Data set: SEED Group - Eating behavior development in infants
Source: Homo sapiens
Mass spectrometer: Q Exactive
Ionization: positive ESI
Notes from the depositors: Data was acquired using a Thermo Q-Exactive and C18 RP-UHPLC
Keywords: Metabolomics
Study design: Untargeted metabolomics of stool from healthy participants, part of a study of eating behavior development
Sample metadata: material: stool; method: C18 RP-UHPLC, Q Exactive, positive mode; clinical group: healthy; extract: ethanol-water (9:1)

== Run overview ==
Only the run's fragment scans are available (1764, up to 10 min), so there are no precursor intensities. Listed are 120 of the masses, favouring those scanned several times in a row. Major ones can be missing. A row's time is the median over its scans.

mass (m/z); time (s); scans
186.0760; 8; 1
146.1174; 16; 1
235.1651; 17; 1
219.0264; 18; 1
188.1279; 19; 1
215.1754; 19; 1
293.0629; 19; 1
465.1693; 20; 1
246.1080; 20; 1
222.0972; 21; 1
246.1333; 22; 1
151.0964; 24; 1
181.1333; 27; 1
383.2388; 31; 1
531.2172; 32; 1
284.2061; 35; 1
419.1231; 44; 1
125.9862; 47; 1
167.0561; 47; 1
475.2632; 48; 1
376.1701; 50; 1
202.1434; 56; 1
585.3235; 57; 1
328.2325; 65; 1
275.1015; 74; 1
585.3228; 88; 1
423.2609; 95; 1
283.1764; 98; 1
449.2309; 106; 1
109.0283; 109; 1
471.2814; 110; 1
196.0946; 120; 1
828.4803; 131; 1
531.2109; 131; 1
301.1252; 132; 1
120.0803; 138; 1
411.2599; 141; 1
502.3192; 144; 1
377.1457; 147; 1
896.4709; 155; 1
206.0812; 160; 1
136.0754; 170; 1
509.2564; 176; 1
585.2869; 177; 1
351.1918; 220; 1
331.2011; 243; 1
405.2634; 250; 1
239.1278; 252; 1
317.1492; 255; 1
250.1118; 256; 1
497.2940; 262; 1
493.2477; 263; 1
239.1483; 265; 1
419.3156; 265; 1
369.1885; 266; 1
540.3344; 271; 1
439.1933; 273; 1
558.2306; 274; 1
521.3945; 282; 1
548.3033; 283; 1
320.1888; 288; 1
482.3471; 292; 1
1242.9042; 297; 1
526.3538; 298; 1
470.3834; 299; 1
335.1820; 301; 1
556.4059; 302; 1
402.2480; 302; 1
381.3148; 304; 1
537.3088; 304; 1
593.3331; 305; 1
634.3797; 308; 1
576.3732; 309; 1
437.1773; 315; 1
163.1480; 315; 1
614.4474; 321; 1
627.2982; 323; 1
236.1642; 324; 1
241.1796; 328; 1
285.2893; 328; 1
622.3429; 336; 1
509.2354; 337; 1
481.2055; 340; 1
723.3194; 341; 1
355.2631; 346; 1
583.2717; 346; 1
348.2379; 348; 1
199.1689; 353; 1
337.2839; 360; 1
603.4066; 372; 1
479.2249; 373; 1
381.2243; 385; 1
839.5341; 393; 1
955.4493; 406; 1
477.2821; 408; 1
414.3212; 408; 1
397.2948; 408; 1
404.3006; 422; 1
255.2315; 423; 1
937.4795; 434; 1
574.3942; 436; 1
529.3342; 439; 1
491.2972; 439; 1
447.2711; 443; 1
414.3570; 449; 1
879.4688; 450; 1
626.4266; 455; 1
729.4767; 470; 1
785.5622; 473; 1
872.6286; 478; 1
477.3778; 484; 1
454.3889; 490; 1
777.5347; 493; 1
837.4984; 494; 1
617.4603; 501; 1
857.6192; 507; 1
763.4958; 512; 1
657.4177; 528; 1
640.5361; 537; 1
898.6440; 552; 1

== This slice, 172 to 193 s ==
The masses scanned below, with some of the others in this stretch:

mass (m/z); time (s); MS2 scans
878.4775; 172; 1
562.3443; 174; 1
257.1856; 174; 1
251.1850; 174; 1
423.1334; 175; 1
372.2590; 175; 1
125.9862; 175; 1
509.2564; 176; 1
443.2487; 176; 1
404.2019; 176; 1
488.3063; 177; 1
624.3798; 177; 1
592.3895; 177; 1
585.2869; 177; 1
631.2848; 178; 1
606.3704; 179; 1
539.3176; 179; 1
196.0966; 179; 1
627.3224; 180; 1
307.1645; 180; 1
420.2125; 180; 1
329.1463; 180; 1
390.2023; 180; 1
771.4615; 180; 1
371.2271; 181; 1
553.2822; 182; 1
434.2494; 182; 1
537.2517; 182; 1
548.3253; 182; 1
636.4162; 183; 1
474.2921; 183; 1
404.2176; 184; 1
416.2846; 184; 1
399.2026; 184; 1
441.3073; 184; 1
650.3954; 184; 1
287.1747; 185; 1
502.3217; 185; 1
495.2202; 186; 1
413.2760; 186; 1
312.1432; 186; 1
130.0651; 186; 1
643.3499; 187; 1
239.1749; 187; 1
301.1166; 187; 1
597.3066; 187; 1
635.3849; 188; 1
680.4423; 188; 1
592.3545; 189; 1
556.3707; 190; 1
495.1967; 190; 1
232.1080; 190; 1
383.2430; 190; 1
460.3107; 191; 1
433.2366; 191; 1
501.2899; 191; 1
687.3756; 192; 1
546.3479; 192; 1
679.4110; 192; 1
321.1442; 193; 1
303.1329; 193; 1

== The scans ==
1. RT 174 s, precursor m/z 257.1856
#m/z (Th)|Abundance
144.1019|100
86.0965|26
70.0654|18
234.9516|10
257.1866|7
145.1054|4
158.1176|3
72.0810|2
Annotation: Likely formula C13H24N2O3 ([M+H]+, ion C13H25N2O3+). (p = 0.89).
Fragment ions:
70.0654: C4H8N+
86.0965: C5H12N+
144.1019: C7H14NO2+
257.1866: precursor

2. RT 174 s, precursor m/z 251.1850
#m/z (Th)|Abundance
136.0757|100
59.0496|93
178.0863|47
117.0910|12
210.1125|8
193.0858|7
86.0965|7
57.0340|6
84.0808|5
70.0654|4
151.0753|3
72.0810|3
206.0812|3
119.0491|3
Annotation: Ion formula C12H27O5+; adduct and structure open. A better scan would help confirm this. Much of the strong signal is not assigned to this ion.

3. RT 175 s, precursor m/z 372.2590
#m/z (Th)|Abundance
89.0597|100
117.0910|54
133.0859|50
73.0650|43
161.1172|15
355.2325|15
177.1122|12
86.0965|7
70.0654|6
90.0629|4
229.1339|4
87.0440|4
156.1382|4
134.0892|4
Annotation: Likely CCOCCOCCOCCOCCOCCOCCOCCO (C16H34O8, [M+NH4]+). (p = 0.72). Likely class: Organooxygen compounds.
Fragment ions:
73.0650: C4H9O+ (*CCOCC)
89.0597: C4H9O2+
117.0910: C6H13O2+ (*CCOCCOCC)
161.1172: C8H17O3+ (*CCOCCOCCOCC)
177.1122: C8H17O4+
355.2325: C16H35O8+ loss of NH3
Candidates for C16H34O8 [M+NH4]+, with the chance of each:
CCOCCOCCOCCOCCOCCOCCOCCO (72%)
something else (28%)

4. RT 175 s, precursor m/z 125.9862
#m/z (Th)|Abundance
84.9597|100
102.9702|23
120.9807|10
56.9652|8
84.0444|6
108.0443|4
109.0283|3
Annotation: Probably not a sample metabolite as such: calcium adduct ion, CaC3H4NO2+. (p = 0.65)

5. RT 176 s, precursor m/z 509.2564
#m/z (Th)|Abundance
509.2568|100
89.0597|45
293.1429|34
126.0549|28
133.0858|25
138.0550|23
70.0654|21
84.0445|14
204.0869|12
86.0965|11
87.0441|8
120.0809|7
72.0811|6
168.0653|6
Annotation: Small ions: 168.0653 C8H10NO3+, 138.0550 C7H8NO2+, 126.0549 C6H8NO2+, 120.0809 C8H10N+, 89.0597 C4H9O2+, 87.0441 C4H7O2+, 86.0965 C5H12N+, 84.0445 C4H6NO+, 72.0811 C4H10N+, 70.0654 C4H8N+. Commonly read as 120.0809 (phenylalanine immonium), 89.0597 (polyethylene glycol unit), 86.0965 (leucine or isoleucine immonium), though other structures fit. Formula: undetermined. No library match.

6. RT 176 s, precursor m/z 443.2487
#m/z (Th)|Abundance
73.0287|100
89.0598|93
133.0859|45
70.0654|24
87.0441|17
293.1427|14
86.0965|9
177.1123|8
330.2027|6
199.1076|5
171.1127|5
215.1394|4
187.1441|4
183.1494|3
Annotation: Small ions: 89.0598 C4H9O2+, 87.0441 C4H7O2+, 86.0965 C5H12N+, 73.0287 C3H5O2+, 70.0654 C4H8N+. Commonly read as 89.0598 (polyethylene glycol unit), 70.0654 (proline immonium), though other structures fit. Formula candidates: C20H35N4O7+ 0.09. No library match.

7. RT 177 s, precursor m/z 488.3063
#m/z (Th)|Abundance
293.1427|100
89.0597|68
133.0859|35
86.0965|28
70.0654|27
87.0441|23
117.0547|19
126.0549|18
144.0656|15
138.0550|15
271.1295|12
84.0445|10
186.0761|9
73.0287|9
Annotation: Best ion formula, uncertain: C21H46NO11+. (p = 0.58).
Fragment ions:
70.0654: C4H8N+
73.0287: C3H5O2+
84.0445: C4H6NO+
86.0965: C5H12N+
87.0441: C4H7O2+
89.0597: C4H9O2+
117.0547: C5H9O3+
126.0549: C6H8NO2+
138.0550: C7H8NO2+
144.0656: C6H10NO3+
186.0761: C8H12NO4+
Candidates for C21H45NO11 [M+H]+, with the chance of each:
NCOCCOCCOCCOCCOCCOCCOCCOCCOCCOCCO (38%)
something else (62%)

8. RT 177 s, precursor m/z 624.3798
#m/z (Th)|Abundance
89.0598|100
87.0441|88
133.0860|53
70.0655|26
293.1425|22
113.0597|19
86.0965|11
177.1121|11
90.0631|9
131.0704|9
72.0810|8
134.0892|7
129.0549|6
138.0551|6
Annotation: Best ion formula, uncertain: C26H58NO15+. Another ion of the same compound would help confirm this. (p = 0.87).
Fragment ions:
70.0655: C4H8N+
72.0810: C4H10N+
86.0965: C5H12N+
87.0441: C4H7O2+
89.0598: C4H9O2+
113.0597: C6H9O2+
129.0549: C6H9O3+
131.0704: C6H11O3+
138.0551: C7H8NO2+
177.1121: C8H17O4+

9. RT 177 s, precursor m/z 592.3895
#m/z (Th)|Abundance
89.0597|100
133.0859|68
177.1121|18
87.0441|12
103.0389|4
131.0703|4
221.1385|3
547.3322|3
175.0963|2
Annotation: Likely formula C26H54O13 ([M+NH4]+, ion C26H58NO13+). (p = 0.77). Likely class: Organooxygen compounds.
Fragment ions:
87.0441: C4H7O2+
89.0597: C4H9O2+
103.0389: C4H7O3+
177.1121: C8H17O4+
Candidates for C26H54O13 [M+NH4]+, with the chance of each:
CCOCCOCCOCCOCCOCCOCCOCCOCCOCCOCCOCCOCCO (43%)
OCCOCCOCCOCCOCCOCCCCOCCOCCOCCOCCOCCOCCO (5%)
something else (52%)

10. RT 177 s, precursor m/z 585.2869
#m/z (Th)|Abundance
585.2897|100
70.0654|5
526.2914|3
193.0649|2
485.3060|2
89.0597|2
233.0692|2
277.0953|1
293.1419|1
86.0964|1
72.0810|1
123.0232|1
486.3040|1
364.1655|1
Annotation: Small ions: 89.0597 C4H9O2+, 86.0964 C5H12N+, 72.0810 C4H10N+, 70.0654 C4H8N+. Commonly read as 89.0597 (polyethylene glycol unit), 86.0964 (leucine or isoleucine immonium), 70.0654 (proline immonium), though other structures fit. Formula: undetermined. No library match.

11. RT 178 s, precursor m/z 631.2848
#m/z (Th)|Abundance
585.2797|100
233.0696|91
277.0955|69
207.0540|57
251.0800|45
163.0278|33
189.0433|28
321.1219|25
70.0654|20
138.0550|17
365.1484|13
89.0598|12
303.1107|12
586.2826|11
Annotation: Mass differences fit CH2O2 to 585.2797. Small ions: 138.0550 C7H8NO2+, 89.0598 C4H9O2+, 70.0654 C4H8N+. Commonly read as 70.0654 (proline immonium), though other structures fit. Formula: undetermined. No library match.

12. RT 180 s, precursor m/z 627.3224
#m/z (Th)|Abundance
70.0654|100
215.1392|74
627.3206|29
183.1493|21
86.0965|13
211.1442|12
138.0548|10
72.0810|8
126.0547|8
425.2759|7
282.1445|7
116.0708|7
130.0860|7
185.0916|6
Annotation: Small ions: 138.0548 C7H8NO2+, 130.0860 C6H12NO2+, 126.0547 C6H8NO2+, 116.0708 C5H10NO2+, 86.0965 C5H12N+, 72.0810 C4H10N+, 70.0654 C4H8N+. Commonly read as 70.0654 (proline immonium), though other structures fit. Formula: undetermined. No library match.

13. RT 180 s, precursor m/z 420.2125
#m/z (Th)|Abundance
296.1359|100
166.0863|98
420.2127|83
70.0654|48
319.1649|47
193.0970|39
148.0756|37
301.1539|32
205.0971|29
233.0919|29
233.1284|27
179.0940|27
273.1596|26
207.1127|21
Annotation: Best ion formula, uncertain: C21H30N3O6+. A better scan would help confirm this. (p = 0.85).
Fragment ions:
70.0654: C4H8N+
148.0756: C9H10NO+
166.0863: C9H12NO2+
179.0940: C10H13NO2+•
193.0970: C10H13N2O2+
205.0971: C11H13N2O2+
207.1127: C11H15N2O2+
233.0919: C12H13N2O3+
233.1284: C13H17N2O2+
273.1596: C16H21N2O2+
296.1359: C14H20N2O5+•
301.1539: C17H21N2O3+
319.1649: C17H23N2O4+
420.2127: precursor

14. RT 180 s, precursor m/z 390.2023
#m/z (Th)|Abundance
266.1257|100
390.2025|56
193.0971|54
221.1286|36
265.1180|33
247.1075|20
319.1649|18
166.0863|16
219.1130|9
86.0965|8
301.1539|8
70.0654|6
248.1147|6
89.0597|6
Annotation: Best ion formula, uncertain: C20H28N3O5+. Another ion of the same compound would help confirm this. (p = 0.56).
Fragment ions:
70.0654: C4H8N+
86.0965: C5H12N+
166.0863: C9H12NO2+
193.0971: C10H13N2O2+
219.1130: C12H15N2O2+
221.1286: C12H17N2O2+
247.1075: C13H15N2O3+
265.1180: C13H17N2O4+
266.1257: C13H18N2O4+•
301.1539: C17H21N2O3+ loss of C3H7NO2
319.1649: C17H23N2O4+ loss of C3H5NO
390.2025: precursor

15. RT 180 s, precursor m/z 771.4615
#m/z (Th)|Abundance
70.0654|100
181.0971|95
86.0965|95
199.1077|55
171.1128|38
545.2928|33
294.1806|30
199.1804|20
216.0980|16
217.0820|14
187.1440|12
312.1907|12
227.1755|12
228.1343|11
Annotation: Small ions: 171.1128 C8H15N2O2+, 86.0965 C5H12N+, 70.0654 C4H8N+. Commonly read as 86.0965 (leucine or isoleucine immonium), 70.0654 (proline immonium), though other structures fit. Formula: undetermined. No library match.

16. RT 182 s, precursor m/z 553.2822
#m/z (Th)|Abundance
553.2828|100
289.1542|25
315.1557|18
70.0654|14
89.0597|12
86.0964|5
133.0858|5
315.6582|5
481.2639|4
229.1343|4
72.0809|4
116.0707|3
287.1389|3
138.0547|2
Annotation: Small ions: 138.0547 C7H8NO2+, 116.0707 C5H10NO2+, 89.0597 C4H9O2+, 86.0964 C5H12N+, 72.0809 C4H10N+, 70.0654 C4H8N+. Commonly read as 89.0597 (polyethylene glycol unit), 86.0964 (leucine or isoleucine immonium), 70.0654 (proline immonium), though other structures fit. Formula: undetermined. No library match.

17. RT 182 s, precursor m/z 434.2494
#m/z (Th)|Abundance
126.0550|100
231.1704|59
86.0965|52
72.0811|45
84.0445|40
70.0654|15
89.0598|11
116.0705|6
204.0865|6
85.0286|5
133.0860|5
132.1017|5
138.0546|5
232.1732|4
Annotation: Likely formula C19H35N3O8 ([M+H]+, ion C19H36N3O8+). (p = 0.88).
Fragment ions:
70.0654: C4H8N+
72.0811: C4H10N+
84.0445: C4H6NO+
85.0286: C4H5O2+
86.0965: C5H12N+
89.0598: C4H9O2+
116.0705: C5H10NO2+
126.0550: C6H8NO2+
132.1017: C6H14NO2+
138.0546: C7H8NO2+
204.0865: C8H14NO5+
231.1704: C11H23N2O3+

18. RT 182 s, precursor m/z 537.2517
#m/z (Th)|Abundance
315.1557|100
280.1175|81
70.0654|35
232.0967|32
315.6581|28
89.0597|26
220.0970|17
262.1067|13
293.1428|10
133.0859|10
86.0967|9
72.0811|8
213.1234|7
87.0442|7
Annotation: Small ions: 89.0597 C4H9O2+, 87.0442 C4H7O2+, 86.0967 C5H12N+, 72.0811 C4H10N+, 70.0654 C4H8N+. Commonly read as 89.0597 (polyethylene glycol unit), 70.0654 (proline immonium), though other structures fit. Formula: undetermined. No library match.

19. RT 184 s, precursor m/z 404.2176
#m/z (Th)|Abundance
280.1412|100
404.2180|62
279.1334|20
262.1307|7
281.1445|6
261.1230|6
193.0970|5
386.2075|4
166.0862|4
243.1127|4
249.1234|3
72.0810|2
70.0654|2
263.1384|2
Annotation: Formula candidates: C21H30N3O5+ 0.88. The first would be C21H29N3O5 as [M+H]+. Assuming C21H30N3O5+: fragment formulas: 386.2075 C21H28N3O4+, 279.1334 C14H19N2O4+, 261.1230 C14H17N2O3+, 193.0970 C10H13N2O2+. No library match.

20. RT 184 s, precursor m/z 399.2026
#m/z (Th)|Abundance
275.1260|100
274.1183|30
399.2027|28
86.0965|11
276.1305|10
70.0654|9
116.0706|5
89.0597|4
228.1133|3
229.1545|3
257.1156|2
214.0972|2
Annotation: Small ions: 86.0965 C5H12N+, 70.0654 C4H8N+. Formula candidates: C21H27N4O4+ 0.47. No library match.

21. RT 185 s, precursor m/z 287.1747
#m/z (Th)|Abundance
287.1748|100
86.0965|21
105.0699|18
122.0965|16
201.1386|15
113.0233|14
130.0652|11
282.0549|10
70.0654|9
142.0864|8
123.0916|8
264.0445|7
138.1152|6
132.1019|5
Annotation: Best ion formula, uncertain: C17H23N2O2+. Another ion of the same compound would help confirm this. (p = 0.54).
Fragment ions:
70.0654: C4H8N+
86.0965: C5H12N+
105.0699: C8H9+
122.0965: C8H12N+
123.0916: C7H11N2+
130.0652: C9H8N+
132.1019: C6H14NO2+
142.0864: C7H12NO2+
201.1386: C13H17N2+ loss of C4H6O2
287.1748: precursor

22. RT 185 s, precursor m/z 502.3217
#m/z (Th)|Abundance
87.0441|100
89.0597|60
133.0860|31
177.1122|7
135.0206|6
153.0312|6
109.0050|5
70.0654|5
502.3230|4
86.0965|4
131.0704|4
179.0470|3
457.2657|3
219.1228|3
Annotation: Ion formula C22H48NO11+; adduct and structure open. (p = 0.94). Likely class: Organooxygen compounds.
Fragment ions:
87.0441: C4H7O2+
89.0597: C4H9O2+
177.1122: C8H17O4+
502.3230: precursor
Candidates, with the chance of each:
NCCOCCOCCOCCOCCOCCOCCOCCOCCOCCOCCO as [M+H]+ (24%)
C=COCCOCCOCCOCCOCCOCCOCCOCCOCCOCCO as [M+NH4]+ (16%)
CC(C)(C)OC(=O)COCCOCCOCCOCCOCCOCCOCCOCCO as [M+NH4]+ (4%)
CCOCCOCCOCCOCCOCCOCCOCCOCCOCCOC(C)=O as [M+NH4]+ (4%)
CCOCCOCCOCCOCCOCCOCCOCCOCCOCCC(=O)OC as [M+NH4]+ (3%)
something else (49%)

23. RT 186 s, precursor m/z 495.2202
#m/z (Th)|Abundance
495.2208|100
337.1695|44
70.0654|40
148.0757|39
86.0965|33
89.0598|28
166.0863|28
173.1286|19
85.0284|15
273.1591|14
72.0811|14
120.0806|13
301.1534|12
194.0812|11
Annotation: Small ions: 173.1286 C8H17N2O2+, 120.0806 C8H10N+, 89.0598 C4H9O2+, 86.0965 C5H12N+, 85.0284 C4H5O2+, 72.0811 C4H10N+, 70.0654 C4H8N+. Commonly read as 120.0806 (phenylalanine immonium), 89.0598 (polyethylene glycol unit), 86.0965 (leucine or isoleucine immonium), though other structures fit. Formula: undetermined. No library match.

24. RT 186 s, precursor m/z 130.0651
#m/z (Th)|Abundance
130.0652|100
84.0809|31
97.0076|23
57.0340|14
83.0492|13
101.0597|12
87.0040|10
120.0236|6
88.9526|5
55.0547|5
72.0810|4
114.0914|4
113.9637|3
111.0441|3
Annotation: Best ion formula, uncertain: C9H8N+. A better scan would help confirm this.

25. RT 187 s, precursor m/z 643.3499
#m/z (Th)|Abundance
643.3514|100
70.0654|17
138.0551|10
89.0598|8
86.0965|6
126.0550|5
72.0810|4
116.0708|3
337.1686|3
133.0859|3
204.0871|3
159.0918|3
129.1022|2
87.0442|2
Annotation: Small ions: 159.0918 C10H11N2+, 138.0551 C7H8NO2+, 129.1022 C6H13N2O+, 126.0550 C6H8NO2+, 116.0708 C5H10NO2+, 89.0598 C4H9O2+, 87.0442 C4H7O2+, 86.0965 C5H12N+, 72.0810 C4H10N+, 70.0654 C4H8N+. Commonly read as 159.0918 (tryptophan immonium), 89.0598 (polyethylene glycol unit), 86.0965 (leucine or isoleucine immonium), though other structures fit. Formula: undetermined. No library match.

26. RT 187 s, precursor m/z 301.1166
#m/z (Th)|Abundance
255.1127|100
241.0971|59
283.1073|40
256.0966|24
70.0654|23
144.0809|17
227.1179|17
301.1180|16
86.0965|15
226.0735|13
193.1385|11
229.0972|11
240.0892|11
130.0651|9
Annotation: Likely formula C16H16N2O4 ([M+H]+, ion C16H17N2O4+). (p = 0.72).
Fragment ions:
70.0654: C4H8N+
130.0651: C9H8N+
144.0809: C10H10N+
226.0735: C13H10N2O2+•
227.1179: C14H15N2O+ loss of C2H2O3
229.0972: C13H13N2O2+ loss of C3H4O2
240.0892: C14H12N2O2+•
241.0971: C14H13N2O2+ loss of C2H4O2
255.1127: C15H15N2O2+ loss of CH2O2
256.0966: C15H14NO3+ loss of CH3NO
283.1073: C16H15N2O3+ loss of H2O
301.1180: precursor

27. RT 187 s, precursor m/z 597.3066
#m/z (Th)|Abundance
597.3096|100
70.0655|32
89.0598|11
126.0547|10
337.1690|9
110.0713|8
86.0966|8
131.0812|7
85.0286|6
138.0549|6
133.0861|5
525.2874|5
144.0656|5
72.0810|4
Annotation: Small ions: 144.0656 C6H10NO3+, 138.0549 C7H8NO2+, 131.0812 C5H11N2O2+, 126.0547 C6H8NO2+, 110.0713 C5H8N3+, 89.0598 C4H9O2+, 86.0966 C5H12N+, 85.0286 C4H5O2+, 72.0810 C4H10N+, 70.0655 C4H8N+. Commonly read as 110.0713 (histidine immonium), 89.0598 (polyethylene glycol unit), 86.0966 (leucine or isoleucine immonium), though other structures fit. Formula: undetermined. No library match.

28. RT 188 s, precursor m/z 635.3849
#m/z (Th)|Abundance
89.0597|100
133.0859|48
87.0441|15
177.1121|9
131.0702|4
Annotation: Likely HO-PEG14-OH, OCCOCCOCCOCCOCCOCCOCCOCCOCCOCCOCCOCCOCCOCCO (C28H58O15, [M+H]+). (p = 0.83).
Fragment ions:
87.0441: C4H7O2+
89.0597: C4H9O2+ (*CCOCCO)
177.1121: C8H17O4+ (*CCOCCOCCOCCO)
Candidates for C28H58O15 [M+H]+, with the chance of each:
HO-PEG14-OH, OCCOCCOCCOCCOCCOCCOCCOCCOCCOCCOCCOCCOCCOCCO (83%)
something else (17%)

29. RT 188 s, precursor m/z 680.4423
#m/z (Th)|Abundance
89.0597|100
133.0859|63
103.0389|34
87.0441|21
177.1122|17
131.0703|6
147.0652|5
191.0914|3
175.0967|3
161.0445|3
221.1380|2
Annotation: Likely formula C30H62O15 ([M+NH4]+, ion C30H66NO15+). (p = 0.86). Likely class: Organooxygen compounds.
Fragment ions:
87.0441: C4H7O2+
89.0597: C4H9O2+
103.0389: C4H7O3+
131.0703: C6H11O3+
147.0652: C6H11O4+
177.1122: C8H17O4+
Candidates for C30H62O15 [M+NH4]+, with the chance of each:
CCOCCOCCOCCOCCOCCOCCOCCOCCOCCOCCOCCOCCOCCOCCO (43%)
OCCOCCOCCOCCOCCOCCOCCCCOCCOCCOCCOCCOCCOCCOCCO (17%)
something else (40%)

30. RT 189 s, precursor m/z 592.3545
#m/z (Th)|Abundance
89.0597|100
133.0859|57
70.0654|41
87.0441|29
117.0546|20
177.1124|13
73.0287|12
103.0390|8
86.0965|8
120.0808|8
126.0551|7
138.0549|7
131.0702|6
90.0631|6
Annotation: Best ion formula, uncertain: C25H54NO14+. (p = 0.83). Likely class: Carboxylic acids and derivatives. A better scan would help confirm this.
Fragment ions:
73.0287: C3H5O2+
87.0441: C4H7O2+
89.0597: C4H9O2+
103.0390: C4H7O3+
117.0546: C5H9O3+
131.0702: C6H11O3+
177.1124: C8H17O4+

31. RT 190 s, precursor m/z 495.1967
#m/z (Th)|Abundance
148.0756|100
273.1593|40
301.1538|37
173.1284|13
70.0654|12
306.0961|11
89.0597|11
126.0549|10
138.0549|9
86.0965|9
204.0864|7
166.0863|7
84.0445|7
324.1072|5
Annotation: Best ion formula, uncertain: C23H31N2O10+. (p = 0.57).
Fragment ions:
70.0654: C4H8N+
84.0445: C4H6NO+
86.0965: C5H12N+
89.0597: C4H9O2+
126.0549: C6H8NO2+
138.0549: C7H8NO2+
148.0756: C9H10NO+
166.0863: C9H12NO2+
173.1284: C8H17N2O2+
204.0864: C8H14NO5+
273.1593: C16H21N2O2+
301.1538: C17H21N2O3+
306.0961: C15H16NO6+
324.1072: C15H18NO7+

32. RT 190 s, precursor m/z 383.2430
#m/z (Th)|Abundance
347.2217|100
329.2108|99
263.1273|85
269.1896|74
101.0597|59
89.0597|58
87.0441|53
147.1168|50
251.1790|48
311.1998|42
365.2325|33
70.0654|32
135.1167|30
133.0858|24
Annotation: Mass differences fit H2O to 365.2325, 2 H2O to 347.2217, 3 H2O to 329.2108. Small ions: 147.1168 C11H15+, 135.1167 C10H15+, 101.0597 C5H9O2+, 89.0597 C4H9O2+, 87.0441 C4H7O2+, 70.0654 C4H8N+. Commonly read as 89.0597 (polyethylene glycol unit), 70.0654 (proline immonium), though other structures fit. Formula: undetermined. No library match.

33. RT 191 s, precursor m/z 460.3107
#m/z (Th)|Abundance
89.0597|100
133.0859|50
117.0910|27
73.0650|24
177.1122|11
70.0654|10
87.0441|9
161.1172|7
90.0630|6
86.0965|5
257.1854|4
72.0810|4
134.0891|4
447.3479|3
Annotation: Likely PEG-10EO, CCOCCOCCOCCOCCOCCOCCOCCOCCOCCO (C20H42O10, [M+NH4]+). (p = 0.73). Likely class: Organooxygen compounds.
Fragment ions:
73.0650: C4H9O+ (*CCOCC)
87.0441: C4H7O2+
89.0597: C4H9O2+
117.0910: C6H13O2+ (*CCOCCOCC)
161.1172: C8H17O3+ (*CCOCCOCCOCC)
177.1122: C8H17O4+
Candidates for C20H42O10 [M+NH4]+, with the chance of each:
PEG-10EO, CCOCCOCCOCCOCCOCCOCCOCCOCCOCCO (73%)
something else (27%)

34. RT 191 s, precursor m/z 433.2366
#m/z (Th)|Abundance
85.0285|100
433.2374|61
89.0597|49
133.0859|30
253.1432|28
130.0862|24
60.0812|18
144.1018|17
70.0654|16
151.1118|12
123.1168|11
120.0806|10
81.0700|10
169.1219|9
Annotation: Likely formula C20H36N2O6S ([M+H]+, ion C20H37N2O6S+). (p = 0.88).
Fragment ions:
60.0812: C3H10N+
70.0654: C4H8N+
81.0700: C6H9+
85.0285: C4H5O2+
89.0597: C4H9O2+
120.0806: C8H10N+
123.1168: C9H15+
130.0862: C6H12NO2+
144.1018: C7H14NO2+
151.1118: C10H15O+
169.1219: C10H17O2+
253.1432: C14H21O4+
433.2374: precursor
Candidates for C20H36N2O6S [M+H]+, with the chance of each:
CCCCCC=CC(CC(=O)OC(CC(=O)[O-])C[N+](C)(C)C)SCC(N)C(=O)O (in silico) (14%)
CCCCCC=CC(CC(=O)OC(CCC(=O)[O-])[N+](C)(C)C)SCC(N)C(=O)O (in silico) (3%)
something else (83%)

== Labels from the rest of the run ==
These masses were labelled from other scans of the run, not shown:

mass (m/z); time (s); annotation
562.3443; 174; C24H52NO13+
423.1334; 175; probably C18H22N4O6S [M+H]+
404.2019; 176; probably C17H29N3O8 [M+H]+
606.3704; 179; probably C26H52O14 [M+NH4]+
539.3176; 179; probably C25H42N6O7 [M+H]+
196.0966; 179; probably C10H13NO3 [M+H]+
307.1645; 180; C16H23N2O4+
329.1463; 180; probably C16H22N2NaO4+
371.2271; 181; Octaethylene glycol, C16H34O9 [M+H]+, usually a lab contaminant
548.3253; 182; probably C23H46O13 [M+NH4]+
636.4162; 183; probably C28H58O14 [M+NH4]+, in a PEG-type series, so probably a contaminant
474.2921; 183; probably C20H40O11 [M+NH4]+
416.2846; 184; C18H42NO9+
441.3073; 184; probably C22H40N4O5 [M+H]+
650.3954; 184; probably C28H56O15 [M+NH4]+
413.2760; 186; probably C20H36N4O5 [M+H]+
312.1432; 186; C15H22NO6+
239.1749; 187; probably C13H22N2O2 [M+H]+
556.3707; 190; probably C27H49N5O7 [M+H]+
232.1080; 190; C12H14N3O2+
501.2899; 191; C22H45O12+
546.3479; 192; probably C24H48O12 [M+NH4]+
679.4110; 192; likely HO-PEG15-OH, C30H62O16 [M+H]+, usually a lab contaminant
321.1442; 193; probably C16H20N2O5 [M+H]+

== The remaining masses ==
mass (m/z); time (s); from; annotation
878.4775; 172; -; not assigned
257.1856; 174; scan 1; probably C13H24N2O3 [M+H]+
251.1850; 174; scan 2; probably C12H27O5+ (the spectrum may be mixed)
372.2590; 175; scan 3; likely CCOCCOCCOCCOCCOCCOCCOCCO, C16H34O8 [M+NH4]+, usually a lab contaminant
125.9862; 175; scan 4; probably a calcium adduct ion
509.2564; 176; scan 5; not assigned
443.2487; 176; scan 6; not assigned
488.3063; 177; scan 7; tentatively C21H46NO11+
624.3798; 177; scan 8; tentatively C26H58NO15+
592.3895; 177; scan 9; probably C26H54O13 [M+NH4]+, in a PEG-type series, so probably a contaminant
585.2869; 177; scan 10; not assigned
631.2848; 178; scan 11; not assigned
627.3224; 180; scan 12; not assigned
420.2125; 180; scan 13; tentatively C21H30N3O6+
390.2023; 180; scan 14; tentatively C20H28N3O5+
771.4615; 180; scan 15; not assigned
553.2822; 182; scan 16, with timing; probably [M+Na]+ of the molecule that gives 548.3253 (C23H46O13)
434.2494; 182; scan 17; probably C19H35N3O8 [M+H]+
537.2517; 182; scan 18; not assigned
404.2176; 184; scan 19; not assigned
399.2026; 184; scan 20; not assigned
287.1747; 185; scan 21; tentatively C17H23N2O2+
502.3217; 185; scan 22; C22H48NO11+
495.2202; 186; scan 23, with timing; probably [M+K]+ of the molecule that gives 474.2921 (C20H40O11)
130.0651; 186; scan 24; tentatively C9H8N+
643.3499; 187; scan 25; not assigned
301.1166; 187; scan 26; probably C16H16N2O4 [M+H]+
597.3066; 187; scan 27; not assigned
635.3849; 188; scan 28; likely HO-PEG14-OH, C28H58O15 [M+H]+, usually a lab contaminant
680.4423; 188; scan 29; probably C30H62O15 [M+NH4]+, in a PEG-type series, so probably a contaminant
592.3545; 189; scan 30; tentatively C25H54NO14+
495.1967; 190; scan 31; tentatively C23H31N2O10+
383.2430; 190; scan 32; not assigned
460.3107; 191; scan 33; likely PEG-10EO, C20H42O10 [M+NH4]+, usually a lab contaminant
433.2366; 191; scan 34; probably C20H36N2O6S [M+H]+
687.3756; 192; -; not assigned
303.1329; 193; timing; probably [M+H-H2O]+ of the molecule that gives 321.1442 (C16H20N2O5)

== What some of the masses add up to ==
- At 182 s, 2 masses probably come from one molecule, C23H46O13: 548.3253 [M+NH4]+ and 553.2822 [M+Na]+.
- At 183 s, 2 masses probably come from one molecule, C20H40O11: 474.2921 [M+NH4]+ and 495.2202 [M+K]+.
- At 193 s, 2 masses probably come from one molecule, C16H20N2O5: 321.1442 [M+H]+ and 303.1329 [M+H-H2O]+.